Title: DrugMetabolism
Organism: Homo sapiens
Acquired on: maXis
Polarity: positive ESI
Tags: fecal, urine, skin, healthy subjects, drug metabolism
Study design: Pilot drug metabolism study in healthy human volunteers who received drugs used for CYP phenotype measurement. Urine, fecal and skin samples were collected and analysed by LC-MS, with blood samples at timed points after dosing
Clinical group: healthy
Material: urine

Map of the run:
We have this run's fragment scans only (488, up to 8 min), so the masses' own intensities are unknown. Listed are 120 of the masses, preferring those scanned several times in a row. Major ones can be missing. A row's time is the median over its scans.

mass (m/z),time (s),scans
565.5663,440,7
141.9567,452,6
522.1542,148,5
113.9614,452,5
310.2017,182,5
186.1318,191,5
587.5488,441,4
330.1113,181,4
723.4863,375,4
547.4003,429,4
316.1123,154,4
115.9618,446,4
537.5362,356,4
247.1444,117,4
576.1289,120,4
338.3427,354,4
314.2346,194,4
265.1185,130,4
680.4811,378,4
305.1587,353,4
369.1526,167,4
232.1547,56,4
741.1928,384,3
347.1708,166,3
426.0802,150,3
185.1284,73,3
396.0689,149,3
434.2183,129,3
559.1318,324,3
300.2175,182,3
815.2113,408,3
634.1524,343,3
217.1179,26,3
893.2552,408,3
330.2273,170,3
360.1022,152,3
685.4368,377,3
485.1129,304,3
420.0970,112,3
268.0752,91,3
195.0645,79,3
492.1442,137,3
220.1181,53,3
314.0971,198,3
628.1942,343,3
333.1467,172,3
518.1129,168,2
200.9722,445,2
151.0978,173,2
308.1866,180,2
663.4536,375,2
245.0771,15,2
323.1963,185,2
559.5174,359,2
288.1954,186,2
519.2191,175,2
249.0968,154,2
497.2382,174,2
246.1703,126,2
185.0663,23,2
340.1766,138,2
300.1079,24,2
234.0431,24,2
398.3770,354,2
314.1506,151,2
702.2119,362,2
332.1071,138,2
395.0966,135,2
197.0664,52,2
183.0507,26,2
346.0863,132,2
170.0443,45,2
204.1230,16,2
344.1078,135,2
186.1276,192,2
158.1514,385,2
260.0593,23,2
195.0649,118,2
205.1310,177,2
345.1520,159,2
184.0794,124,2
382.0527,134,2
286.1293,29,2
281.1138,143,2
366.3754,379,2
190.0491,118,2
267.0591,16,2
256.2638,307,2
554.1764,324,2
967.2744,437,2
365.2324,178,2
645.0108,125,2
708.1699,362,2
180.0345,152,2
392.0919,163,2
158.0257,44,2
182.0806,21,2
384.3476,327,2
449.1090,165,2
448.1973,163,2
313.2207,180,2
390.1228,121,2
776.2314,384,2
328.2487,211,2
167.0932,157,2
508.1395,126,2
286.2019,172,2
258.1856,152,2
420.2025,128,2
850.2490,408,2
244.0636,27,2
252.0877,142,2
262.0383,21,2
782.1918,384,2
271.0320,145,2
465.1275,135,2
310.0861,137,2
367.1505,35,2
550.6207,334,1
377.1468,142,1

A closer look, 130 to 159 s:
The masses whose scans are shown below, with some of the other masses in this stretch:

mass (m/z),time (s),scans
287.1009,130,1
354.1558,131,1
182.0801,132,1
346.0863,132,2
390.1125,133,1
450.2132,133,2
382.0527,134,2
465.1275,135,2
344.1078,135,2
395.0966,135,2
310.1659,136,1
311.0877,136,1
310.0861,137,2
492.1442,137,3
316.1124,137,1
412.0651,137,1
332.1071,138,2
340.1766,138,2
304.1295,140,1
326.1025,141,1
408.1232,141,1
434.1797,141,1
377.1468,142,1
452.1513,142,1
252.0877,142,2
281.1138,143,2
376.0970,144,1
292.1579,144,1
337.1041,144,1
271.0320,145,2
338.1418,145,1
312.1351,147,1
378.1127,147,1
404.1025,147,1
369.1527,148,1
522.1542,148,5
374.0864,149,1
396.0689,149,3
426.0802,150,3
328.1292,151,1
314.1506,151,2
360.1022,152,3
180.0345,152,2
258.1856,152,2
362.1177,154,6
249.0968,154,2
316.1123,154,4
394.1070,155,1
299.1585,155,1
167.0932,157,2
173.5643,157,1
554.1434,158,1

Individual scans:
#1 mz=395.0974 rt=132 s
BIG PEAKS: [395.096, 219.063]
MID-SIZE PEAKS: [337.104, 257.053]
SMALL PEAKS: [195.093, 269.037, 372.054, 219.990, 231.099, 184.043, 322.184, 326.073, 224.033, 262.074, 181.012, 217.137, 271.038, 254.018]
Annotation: Likely formula C16H20O10 ([M+Na]+, ion C16H20NaO10+). A better scan would help confirm this.
Fragment ions: 219.063 = C10H12NaO4+ | 395.096 = C16H20NaO10+ (precursor)

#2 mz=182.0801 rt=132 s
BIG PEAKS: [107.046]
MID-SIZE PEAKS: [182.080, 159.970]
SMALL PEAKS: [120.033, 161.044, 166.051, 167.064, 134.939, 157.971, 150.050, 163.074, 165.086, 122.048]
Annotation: Tentative composition C9H12NO3+. Some main peaks are unassigned, so the spectrum may be mixed.

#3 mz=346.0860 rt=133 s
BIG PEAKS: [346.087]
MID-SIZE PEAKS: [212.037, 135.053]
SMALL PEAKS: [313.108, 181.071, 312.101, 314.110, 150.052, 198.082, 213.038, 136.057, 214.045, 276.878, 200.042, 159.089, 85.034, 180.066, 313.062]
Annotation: Likely formula C16H15N3O4S ([M+H]+, ion C16H16N3O4S+).
Fragment ions: 150.052 = C3H8N3O4+ | 180.066 = C9H10NO3+ | 212.037 = C9H10NO3S+ | 346.087 = C16H16N3O4S+ (precursor)
Structure candidates for C16H15N3O4S [M+H]+, most likely first: COc1c(C(=O)O)cnc(CSc2nc3ccc(O)cc3[nH]2)c1C (in silico), p=19% | not listed, p=81%

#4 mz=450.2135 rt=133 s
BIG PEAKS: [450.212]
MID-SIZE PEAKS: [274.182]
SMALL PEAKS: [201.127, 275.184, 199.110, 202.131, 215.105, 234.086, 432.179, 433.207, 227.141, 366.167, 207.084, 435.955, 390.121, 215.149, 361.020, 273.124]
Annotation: Likely formula C23H31NO8 ([M+H]+, ion C23H32NO8+).
Fragment ions: 199.110 = C14H15O+ | 201.127 = C14H17O+ | 207.084 = C8H15O6+ | 215.105 = C14H15O2+ | 227.141 = C16H19O+ | 273.124 = C20H17O+ | 274.182 = C17H24NO2+ | 366.167 = C22H24NO4+ | 450.212 = C23H32NO8+ (precursor)
Structure candidates for C23H31NO8 [M+H]+, most likely first: C[N+]1([O-])CCC23CCCCC2C1Cc1ccc(OC2OC(C(=O)O)C(O)C(O)C2O)cc13 (in silico), p=11% | CN1CCC23CCCCC2C1C(O)c1ccc(OC2OC(C(=O)O)C(O)C(O)C2O)cc13, p=11% | not listed, p=78%

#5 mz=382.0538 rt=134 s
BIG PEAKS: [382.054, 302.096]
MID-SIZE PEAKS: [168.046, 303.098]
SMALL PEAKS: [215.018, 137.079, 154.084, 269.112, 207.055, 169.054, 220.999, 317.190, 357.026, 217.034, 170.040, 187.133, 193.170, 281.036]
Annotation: Likely formula C15H15N3O5S2 ([M+H]+, ion C15H16N3O5S2+).
Fragment ions: 168.046 = C8H10NOS+ | 207.055 = C13H7N2O+ | 217.034 = C9H13O2S2+ | 220.999 = C9H5N2O3S+ | 281.036 = C15H9N2O2S+ | 302.096 = C15H16N3O2S+ (SO3 lost) | 382.054 = C15H16N3O5S2+ (precursor)
Structure candidates for C15H15N3O5S2 [M+H]+, most likely first: COc1ccnc(CSc2nc3c(OS(=O)(=O)O)cccc3[nH]2)c1C (in silico), p=15% | COc1ccnc(CSc2nc3ccc(OS(=O)(=O)O)cc3[nH]2)c1C (in silico), p=4% | not listed, p=81%

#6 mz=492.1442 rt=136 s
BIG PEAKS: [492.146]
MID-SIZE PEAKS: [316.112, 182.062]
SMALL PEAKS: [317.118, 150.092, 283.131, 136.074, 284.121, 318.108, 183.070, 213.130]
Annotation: Tentative composition C22H26N3O8S+.
Fragment ions: 136.074 = C8H10NO+ | 150.092 = C9H12NO+ | 182.062 = C9H12NOS+ | 183.070 = C6H15O4S+ | 213.130 = C12H21OS+ | 492.146 = C22H26N3O8S+ (precursor)
Structure candidates for C22H25N3O8S [M+H]+, most likely first: COc1c(C)cnc(CSc2nc3ccc(OC4OC(C(=O)O)C(O)C(O)C4O)cc3[nH]2)c1C (in silico), p=17% | not listed, p=83%

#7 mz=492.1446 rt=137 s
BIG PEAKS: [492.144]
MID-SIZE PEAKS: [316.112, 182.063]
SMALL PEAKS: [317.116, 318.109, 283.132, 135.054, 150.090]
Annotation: Tentative composition C22H26N3O8S+.
Fragment ions: 135.054 = C7H7N2O+ | 150.090 = C9H12NO+ | 182.063 = C9H12NOS+ | 492.144 = C22H26N3O8S+ (precursor)
Structure candidates for C22H25N3O8S [M+H]+, most likely first: COc1c(C)cnc(CSc2nc3ccc(OC4OC(C(=O)O)C(O)C(O)C4O)cc3[nH]2)c1C (in silico), p=17% | not listed, p=83%

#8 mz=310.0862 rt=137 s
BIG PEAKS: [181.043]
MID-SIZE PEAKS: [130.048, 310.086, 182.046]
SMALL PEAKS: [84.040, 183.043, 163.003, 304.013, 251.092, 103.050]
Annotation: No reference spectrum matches. Ranked ion formulas (unconfirmed): C13H16N3O4S+ 0.29. Losses from the precursor: C5H7NO3 to 181.043.

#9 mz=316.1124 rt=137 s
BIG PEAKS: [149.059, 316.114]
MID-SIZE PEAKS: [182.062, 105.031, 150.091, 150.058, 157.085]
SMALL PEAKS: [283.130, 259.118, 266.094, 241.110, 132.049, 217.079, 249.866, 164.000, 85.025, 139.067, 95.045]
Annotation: [M+H]+ of C16H17N3O2S; best candidate, uncertain: 5-O-Desmethyl Omeprazole Sulfide, COc1c(C)cnc(CSc2nc3ccc(O)cc3[nH]2)c1C. A better scan would help confirm this.
Fragment ions: 149.059 = C9H9O2+ | 150.058 = C5H12NO2S+ | 150.091 = C9H12NO+ | 182.062 = C9H12NOS+ | 217.079 = C12H13N2S+ (C4H5NO2 lost) | 316.114 = C16H18N3O2S+ (precursor)
Structure candidates for C16H17N3O2S [M+H]+, most likely first: 5-O-Desmethyl Omeprazole Sulfide, COc1c(C)cnc(CSc2nc3ccc(O)cc3[nH]2)c1C, p=50% | not listed, p=50%

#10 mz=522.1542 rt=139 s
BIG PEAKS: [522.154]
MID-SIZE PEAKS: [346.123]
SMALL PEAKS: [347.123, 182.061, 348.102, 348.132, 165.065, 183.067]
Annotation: Likely formula C23H27N3O9S ([M+H]+, ion C23H28N3O9S+).
Fragment ions: 165.065 = C8H9N2O2+ | 522.154 = C23H28N3O9S+ (precursor)

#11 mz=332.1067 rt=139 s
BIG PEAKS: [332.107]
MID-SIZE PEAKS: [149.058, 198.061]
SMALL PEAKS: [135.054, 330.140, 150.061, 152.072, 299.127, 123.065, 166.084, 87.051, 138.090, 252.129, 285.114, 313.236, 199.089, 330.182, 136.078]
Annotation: Likely COc1c(C)cnc(CS(=O)c2nc3ccc(O)cc3[nH]2)c1C (C16H17N3O3S, [M+H]+).

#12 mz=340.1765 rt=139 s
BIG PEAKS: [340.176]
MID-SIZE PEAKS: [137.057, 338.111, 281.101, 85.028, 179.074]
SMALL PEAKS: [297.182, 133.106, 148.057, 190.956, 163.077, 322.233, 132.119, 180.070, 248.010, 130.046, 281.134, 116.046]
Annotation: Tentative composition C17H26NO6+. A better scan would help confirm this.

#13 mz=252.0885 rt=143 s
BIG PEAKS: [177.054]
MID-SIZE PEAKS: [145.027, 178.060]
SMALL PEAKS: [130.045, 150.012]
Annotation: Ion formula C12H14NO5+; adduct and structure open. A better scan would help confirm this.
Fragment ions: 145.027 = C9H5O2+ | 177.054 = C10H9O3+ (C2H5NO2 lost)

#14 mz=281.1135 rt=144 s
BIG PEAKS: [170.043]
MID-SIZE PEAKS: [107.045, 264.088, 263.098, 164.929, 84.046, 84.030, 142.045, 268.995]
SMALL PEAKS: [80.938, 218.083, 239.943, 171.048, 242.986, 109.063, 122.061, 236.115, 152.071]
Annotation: Likely formula C13H16N2O5 ([M+H]+, ion C13H17N2O5+).
Fragment ions: 107.045 = C2H7N2O3+ | 122.061 = C7H8NO+ | 152.071 = C8H10NO2+ | 170.043 = C7H8NO4+ | 218.083 = C12H12NO3+ (CH5NO2 lost) | 264.088 = C13H14NO5+ (NH3 lost)
Structure candidates for C13H16N2O5 [M+H]+, most likely first: 5-amino-5-oxo-2-[(2-phenoxyacetyl)amino]pentanoic acid, NC(=O)CCC(NC(=O)COc1ccccc1)C(=O)O (in silico), p=15% | not listed, p=85%

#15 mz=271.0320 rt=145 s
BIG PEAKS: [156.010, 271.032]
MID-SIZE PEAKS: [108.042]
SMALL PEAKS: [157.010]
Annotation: Putatively sulfamethizole (C9H10N4O2S2, [M+H]+): Cc1nnc(NS(=O)(=O)c2ccc(N)cc2)s1.
Fragment ions: 156.010 = C6H6NO2S+ | 271.032 = C9H11N4O2S2+ (precursor)

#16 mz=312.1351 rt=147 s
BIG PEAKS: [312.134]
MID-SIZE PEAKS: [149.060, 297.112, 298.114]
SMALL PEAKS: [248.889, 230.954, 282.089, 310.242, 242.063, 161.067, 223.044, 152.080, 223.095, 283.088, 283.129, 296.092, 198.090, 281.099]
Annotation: Ion formula C17H18N3O3+; adduct and structure open. A better scan would help confirm this.

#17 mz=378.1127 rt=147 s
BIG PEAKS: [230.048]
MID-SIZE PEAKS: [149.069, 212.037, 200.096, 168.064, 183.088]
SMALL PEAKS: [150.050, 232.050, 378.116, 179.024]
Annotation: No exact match. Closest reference: 5-hydroxyomeprazole, COc1ccc2[nH]c(S(=O)Cc3ncc(CO)c(OC)c3C)nc2c1 ([M+H]+ 362.1169), shifted by +15.9949 (+O). (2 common, 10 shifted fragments) That gives C17H19N3O5S ([M+H]+). Probably an extra oxygen (hydroxylated or oxidized form); the site is not known. Treat the relationship as a lead only.
Fragment ions: 149.069 = C8H9N2O+ | 150.050 = C3H8N3O4+ | 168.064 = C8H10NO3+ | 212.037 = C9H10NO3S+ | 230.048 = C9H12NO4S+

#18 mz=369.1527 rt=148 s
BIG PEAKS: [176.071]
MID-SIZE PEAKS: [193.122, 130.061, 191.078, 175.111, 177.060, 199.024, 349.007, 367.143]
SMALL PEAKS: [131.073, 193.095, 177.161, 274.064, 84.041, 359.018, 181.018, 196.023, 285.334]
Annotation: Tentative composition C16H26NaO8+. This spectrum alone may not be enough to confirm it.

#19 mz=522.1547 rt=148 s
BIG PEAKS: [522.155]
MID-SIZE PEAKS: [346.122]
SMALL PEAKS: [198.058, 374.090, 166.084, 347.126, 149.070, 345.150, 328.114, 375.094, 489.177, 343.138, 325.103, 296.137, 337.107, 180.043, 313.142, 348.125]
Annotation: Tentative composition C23H28N3O9S+.
Fragment ions: 149.070 = C8H9N2O+ | 166.084 = C9H12NO2+ | 198.058 = C9H12NO2S+ | 296.137 = C17H18N3O2+ | 346.122 = C17H20N3O3S+ | 522.155 = C23H28N3O9S+ (precursor)

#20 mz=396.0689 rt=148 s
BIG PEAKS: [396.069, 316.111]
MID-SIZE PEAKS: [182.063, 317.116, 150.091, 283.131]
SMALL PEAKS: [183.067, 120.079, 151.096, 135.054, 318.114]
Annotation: Likely formula C16H17N3O5S2 ([M+H]+, ion C16H18N3O5S2+).
Fragment ions: 120.079 = C8H10N+ | 135.054 = C7H7N2O+ | 150.091 = C9H12NO+ | 182.063 = C9H12NOS+ | 316.111 = C16H18N3O2S+ (SO3 lost) | 396.069 = C16H18N3O5S2+ (precursor)
Structure candidates for C16H17N3O5S2 [M+H]+, most likely first: COc1c(C)cnc(CSc2nc3ccc(OS(=O)(=O)O)cc3[nH]2)c1C (in silico), p=18% | not listed, p=82%

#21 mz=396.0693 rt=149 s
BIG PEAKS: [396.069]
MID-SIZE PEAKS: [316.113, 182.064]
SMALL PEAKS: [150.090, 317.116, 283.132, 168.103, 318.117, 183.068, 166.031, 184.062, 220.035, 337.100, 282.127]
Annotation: Likely formula C16H17N3O5S2 ([M+H]+, ion C16H18N3O5S2+).
Fragment ions: 150.090 = C9H12NO+ | 166.031 = C8H8NOS+ | 168.103 = C9H14NO2+ | 182.064 = C9H12NOS+ | 220.035 = C9H6N3O4+ | 316.113 = C16H18N3O2S+ (SO3 lost) | 396.069 = C16H18N3O5S2+ (precursor)
Structure candidates for C16H17N3O5S2 [M+H]+, most likely first: COc1c(C)cnc(CSc2nc3ccc(OS(=O)(=O)O)cc3[nH]2)c1C (in silico), p=18% | not listed, p=82%

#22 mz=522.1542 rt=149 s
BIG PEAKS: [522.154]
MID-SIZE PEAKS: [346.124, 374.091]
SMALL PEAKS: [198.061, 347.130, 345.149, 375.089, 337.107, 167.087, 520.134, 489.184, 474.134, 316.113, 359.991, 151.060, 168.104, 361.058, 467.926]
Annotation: Tentative composition C23H28N3O9S+. A better scan would help confirm this.
Fragment ions: 151.060 = C5H11O5+ | 198.061 = C5H12NO7+ | 474.134 = C22H24N3O7S+ (CH4O2 lost) | 522.154 = C23H28N3O9S+ (precursor)

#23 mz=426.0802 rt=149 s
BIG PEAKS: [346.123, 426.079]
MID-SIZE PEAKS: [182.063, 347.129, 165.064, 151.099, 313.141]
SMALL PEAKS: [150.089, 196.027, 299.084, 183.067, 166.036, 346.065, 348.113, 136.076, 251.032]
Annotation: Likely formula C17H19N3O6S2 ([M+H]+, ion C17H20N3O6S2+). A better scan would help confirm this.
Fragment ions: 136.076 = C8H10NO+ | 165.064 = C8H9N2O2+ | 166.036 = C5H12NOS2+ | 182.063 = C9H12NOS+ | 196.027 = C5H10NO5S+ | 299.084 = C16H15N2O2S+ | 346.065 = C16H16N3O2S2+ (CH4O4 lost) | 346.123 = C17H20N3O3S+ (SO3 lost) | 426.079 = C17H20N3O6S2+ (precursor)

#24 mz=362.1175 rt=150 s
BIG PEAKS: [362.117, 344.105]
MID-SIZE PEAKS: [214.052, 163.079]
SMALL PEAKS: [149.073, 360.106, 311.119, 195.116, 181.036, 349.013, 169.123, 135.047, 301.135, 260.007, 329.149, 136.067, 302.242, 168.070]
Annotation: Likely 5-hydroxyomeprazole, COc1ccc2nc([S+]([O-])Cc3ncc(CO)c(OC)c3C)[nH]c2c1 (C17H19N3O4S, [M+H]+). Likely class: Benzimidazoles. A better scan would help confirm this.
Fragment ions: 135.047 = C5H11O2S+ | 149.073 = C5H13N2OS+ | 163.079 = C7H15O2S+ | 168.070 = C5H14NO3S+ | 214.052 = C9H12NO3S+ | 344.105 = C17H18N3O3S+ (H2O lost) | 362.117 = C17H20N3O4S+ (precursor)
Structure candidates for C17H19N3O4S [M+H]+, most likely first: 5-hydroxyomeprazole, COc1ccc2nc([S+]([O-])Cc3ncc(CO)c(OC)c3C)[nH]c2c1, p=72% | COc1ccc2nc([S+]([O-])Cc3c(C)c(OC)c(C)c[n+]3[O-])[nH]c2c1, p=10% | not listed, p=18%

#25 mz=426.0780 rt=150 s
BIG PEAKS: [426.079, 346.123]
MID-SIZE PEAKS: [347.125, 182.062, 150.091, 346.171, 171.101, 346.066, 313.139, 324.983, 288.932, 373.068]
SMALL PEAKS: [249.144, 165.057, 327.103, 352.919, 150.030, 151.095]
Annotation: Likely formula C17H19N3O6S2 ([M+H]+, ion C17H20N3O6S2+). A better scan would help confirm this.
Fragment ions: 150.030 = C6H4N3O2+ | 150.091 = C9H12NO+ | 165.057 = C6H13O3S+ | 171.101 = C9H15O3+ | 182.062 = C9H12NOS+ | 324.983 = C13H9O6S2+ | 346.066 = C16H16N3O2S2+ (CH4O4 lost) | 346.123 = C17H20N3O3S+ (SO3 lost) | 347.125 = C17H19N2O6+ (HNS2 lost) | 426.079 = C17H20N3O6S2+ (precursor)

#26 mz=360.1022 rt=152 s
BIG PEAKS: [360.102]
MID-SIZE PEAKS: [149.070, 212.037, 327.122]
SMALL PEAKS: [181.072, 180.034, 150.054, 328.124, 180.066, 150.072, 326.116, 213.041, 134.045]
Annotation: [M+H]+, C17H17N3O4S, COc1ccc2[nH]c(SCc3ncc(C(=O)O)c(OC)c3C)nc2c1, Omeprazole sulfide 5-carboxylic acid [level 2].
Fragment ions: 134.045 = C4H8NO4+ | 149.070 = C8H9N2O+ | 150.054 = C8H8NO2+ | 180.066 = C9H10NO3+ | 212.037 = C9H10NO3S+ | 326.116 = C17H16N3O4+ (H2S lost) | 360.102 = C17H18N3O4S+ (precursor)

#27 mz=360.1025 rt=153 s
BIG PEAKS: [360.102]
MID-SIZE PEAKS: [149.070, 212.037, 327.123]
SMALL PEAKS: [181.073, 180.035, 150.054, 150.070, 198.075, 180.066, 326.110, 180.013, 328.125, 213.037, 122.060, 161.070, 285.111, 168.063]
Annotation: C17H17N3O4S, [M+H]+: Omeprazole sulfide 5-carboxylic acid or an isomer (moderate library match). c1(CSc2nc3cc(OC)ccc3[nH]2)ncc(C(=O)O)c(OC)c1C.
Fragment ions: 122.060 = C7H8NO+ | 149.070 = C8H9N2O+ | 150.054 = C8H8NO2+ | 161.070 = C9H9N2O+ | 180.066 = C9H10NO3+ | 212.037 = C9H10NO3S+ | 326.110 = C17H16N3O4+ (H2S lost) | 360.102 = C17H18N3O4S+ (precursor)

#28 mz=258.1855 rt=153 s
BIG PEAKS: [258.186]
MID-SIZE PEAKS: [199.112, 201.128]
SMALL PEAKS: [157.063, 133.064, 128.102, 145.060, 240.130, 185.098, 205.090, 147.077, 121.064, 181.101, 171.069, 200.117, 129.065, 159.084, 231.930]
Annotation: Ion formula C17H24NO+; adduct and structure open. Likely class: Morphinans.
Fragment ions: 121.064 = C8H9O+ | 133.064 = C9H9O+ | 157.063 = C11H9O+ | 181.101 = C14H13+ | 199.112 = C14H15O+ (C3H9N lost) | 201.128 = C14H17O+ (C3H7N lost) | 258.186 = C17H24NO+ (precursor)

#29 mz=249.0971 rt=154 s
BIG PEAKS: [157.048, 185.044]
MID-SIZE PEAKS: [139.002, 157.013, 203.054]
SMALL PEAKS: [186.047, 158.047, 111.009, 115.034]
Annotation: Likely formula C10H16O7 ([M+H]+, ion C10H17O7+).
Fragment ions: 111.009 = C5H3O3+ | 157.048 = C7H9O4+ (C3H8O3 lost) | 185.044 = C8H9O5+ | 203.054 = C8H11O6+ (C2H6O lost)
Structure candidates for C10H16O7 [M+H]+, most likely first: CCOC(=O)CC(O)(CC(=O)OCC)C(=O)O, p=24% | 5-ethoxy-3-ethoxycarbonyl-3-hydroxy-5-oxopentanoic acid, CCOC(=O)CC(O)(CC(=O)O)C(=O)OCC, p=13% | 2-ethoxy-2-(2-ethoxy-2-oxoethyl)butanedioic acid, CCOC(=O)CC(CC(=O)O)(OCC)C(=O)O, p=4% | not listed, p=59%

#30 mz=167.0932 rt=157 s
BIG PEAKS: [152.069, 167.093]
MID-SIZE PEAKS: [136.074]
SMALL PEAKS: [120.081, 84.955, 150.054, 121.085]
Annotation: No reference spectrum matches. Ranked ion formulas (unconfirmed): C7H11N4O+ 0.53.

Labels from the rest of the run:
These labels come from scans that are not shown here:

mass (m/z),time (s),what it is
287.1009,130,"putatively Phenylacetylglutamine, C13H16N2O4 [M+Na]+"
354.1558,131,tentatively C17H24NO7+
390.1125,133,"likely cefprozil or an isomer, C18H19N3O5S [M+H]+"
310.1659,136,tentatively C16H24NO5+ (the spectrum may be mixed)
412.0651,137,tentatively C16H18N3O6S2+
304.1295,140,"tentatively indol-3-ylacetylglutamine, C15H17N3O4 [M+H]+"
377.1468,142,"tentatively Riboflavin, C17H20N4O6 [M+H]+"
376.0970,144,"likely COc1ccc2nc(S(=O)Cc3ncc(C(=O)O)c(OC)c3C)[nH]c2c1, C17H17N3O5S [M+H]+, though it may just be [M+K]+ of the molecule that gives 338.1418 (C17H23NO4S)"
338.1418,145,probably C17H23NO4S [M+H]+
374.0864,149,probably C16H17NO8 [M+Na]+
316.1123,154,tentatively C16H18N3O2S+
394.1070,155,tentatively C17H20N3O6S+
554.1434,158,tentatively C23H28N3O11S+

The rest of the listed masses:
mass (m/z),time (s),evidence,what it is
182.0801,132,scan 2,tentatively C9H12NO3+ (the spectrum may be mixed)
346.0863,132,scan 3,probably C16H15N3O4S [M+H]+
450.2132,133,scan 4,probably C23H31NO8 [M+H]+
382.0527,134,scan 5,probably C15H15N3O5S2 [M+H]+
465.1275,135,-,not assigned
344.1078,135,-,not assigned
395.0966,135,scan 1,probably C16H20O10 [M+Na]+
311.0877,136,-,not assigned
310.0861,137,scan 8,not assigned
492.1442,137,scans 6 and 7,tentatively C22H26N3O8S+
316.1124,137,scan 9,"tentatively 5-O-Desmethyl Omeprazole Sulfide, C16H17N3O2S [M+H]+"
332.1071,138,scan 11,"likely COc1c(C)cnc(CS(=O)c2nc3ccc(O)cc3[nH]2)c1C, C16H17N3O3S [M+H]+"
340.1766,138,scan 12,tentatively C17H26NO6+
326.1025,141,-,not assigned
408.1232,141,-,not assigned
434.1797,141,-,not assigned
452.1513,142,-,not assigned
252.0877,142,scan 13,probably C12H14NO5+
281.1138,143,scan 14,probably C13H16N2O5 [M+H]+
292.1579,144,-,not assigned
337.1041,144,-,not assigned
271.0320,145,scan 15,"putatively sulfamethizole, C9H10N4O2S2 [M+H]+, often an added standard"
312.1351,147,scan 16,probably C17H18N3O3+
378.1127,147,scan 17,probably C17H19N3O5S [M+H]+
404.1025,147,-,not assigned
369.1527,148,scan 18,tentatively C16H26NaO8+
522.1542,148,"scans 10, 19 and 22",probably C23H27N3O9S [M+H]+
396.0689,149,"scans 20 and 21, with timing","probably C16H17N3O5S2 [M+H]+, though it may just be [M+2Na-H]+ of the molecule that gives 374.0864 (C16H17NO8)"
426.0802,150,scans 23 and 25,probably C17H19N3O6S2 [M+H]+
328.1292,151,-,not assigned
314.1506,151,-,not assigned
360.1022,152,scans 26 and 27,"putatively Omeprazole sulfide 5-carboxylic acid, C17H17N3O4S [M+H]+"
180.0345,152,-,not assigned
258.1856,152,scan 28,C17H24NO+
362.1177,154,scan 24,"likely 5-hydroxyomeprazole, C17H19N3O4S [M+H]+"
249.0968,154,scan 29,probably C10H16O7 [M+H]+
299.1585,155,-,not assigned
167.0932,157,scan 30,not assigned
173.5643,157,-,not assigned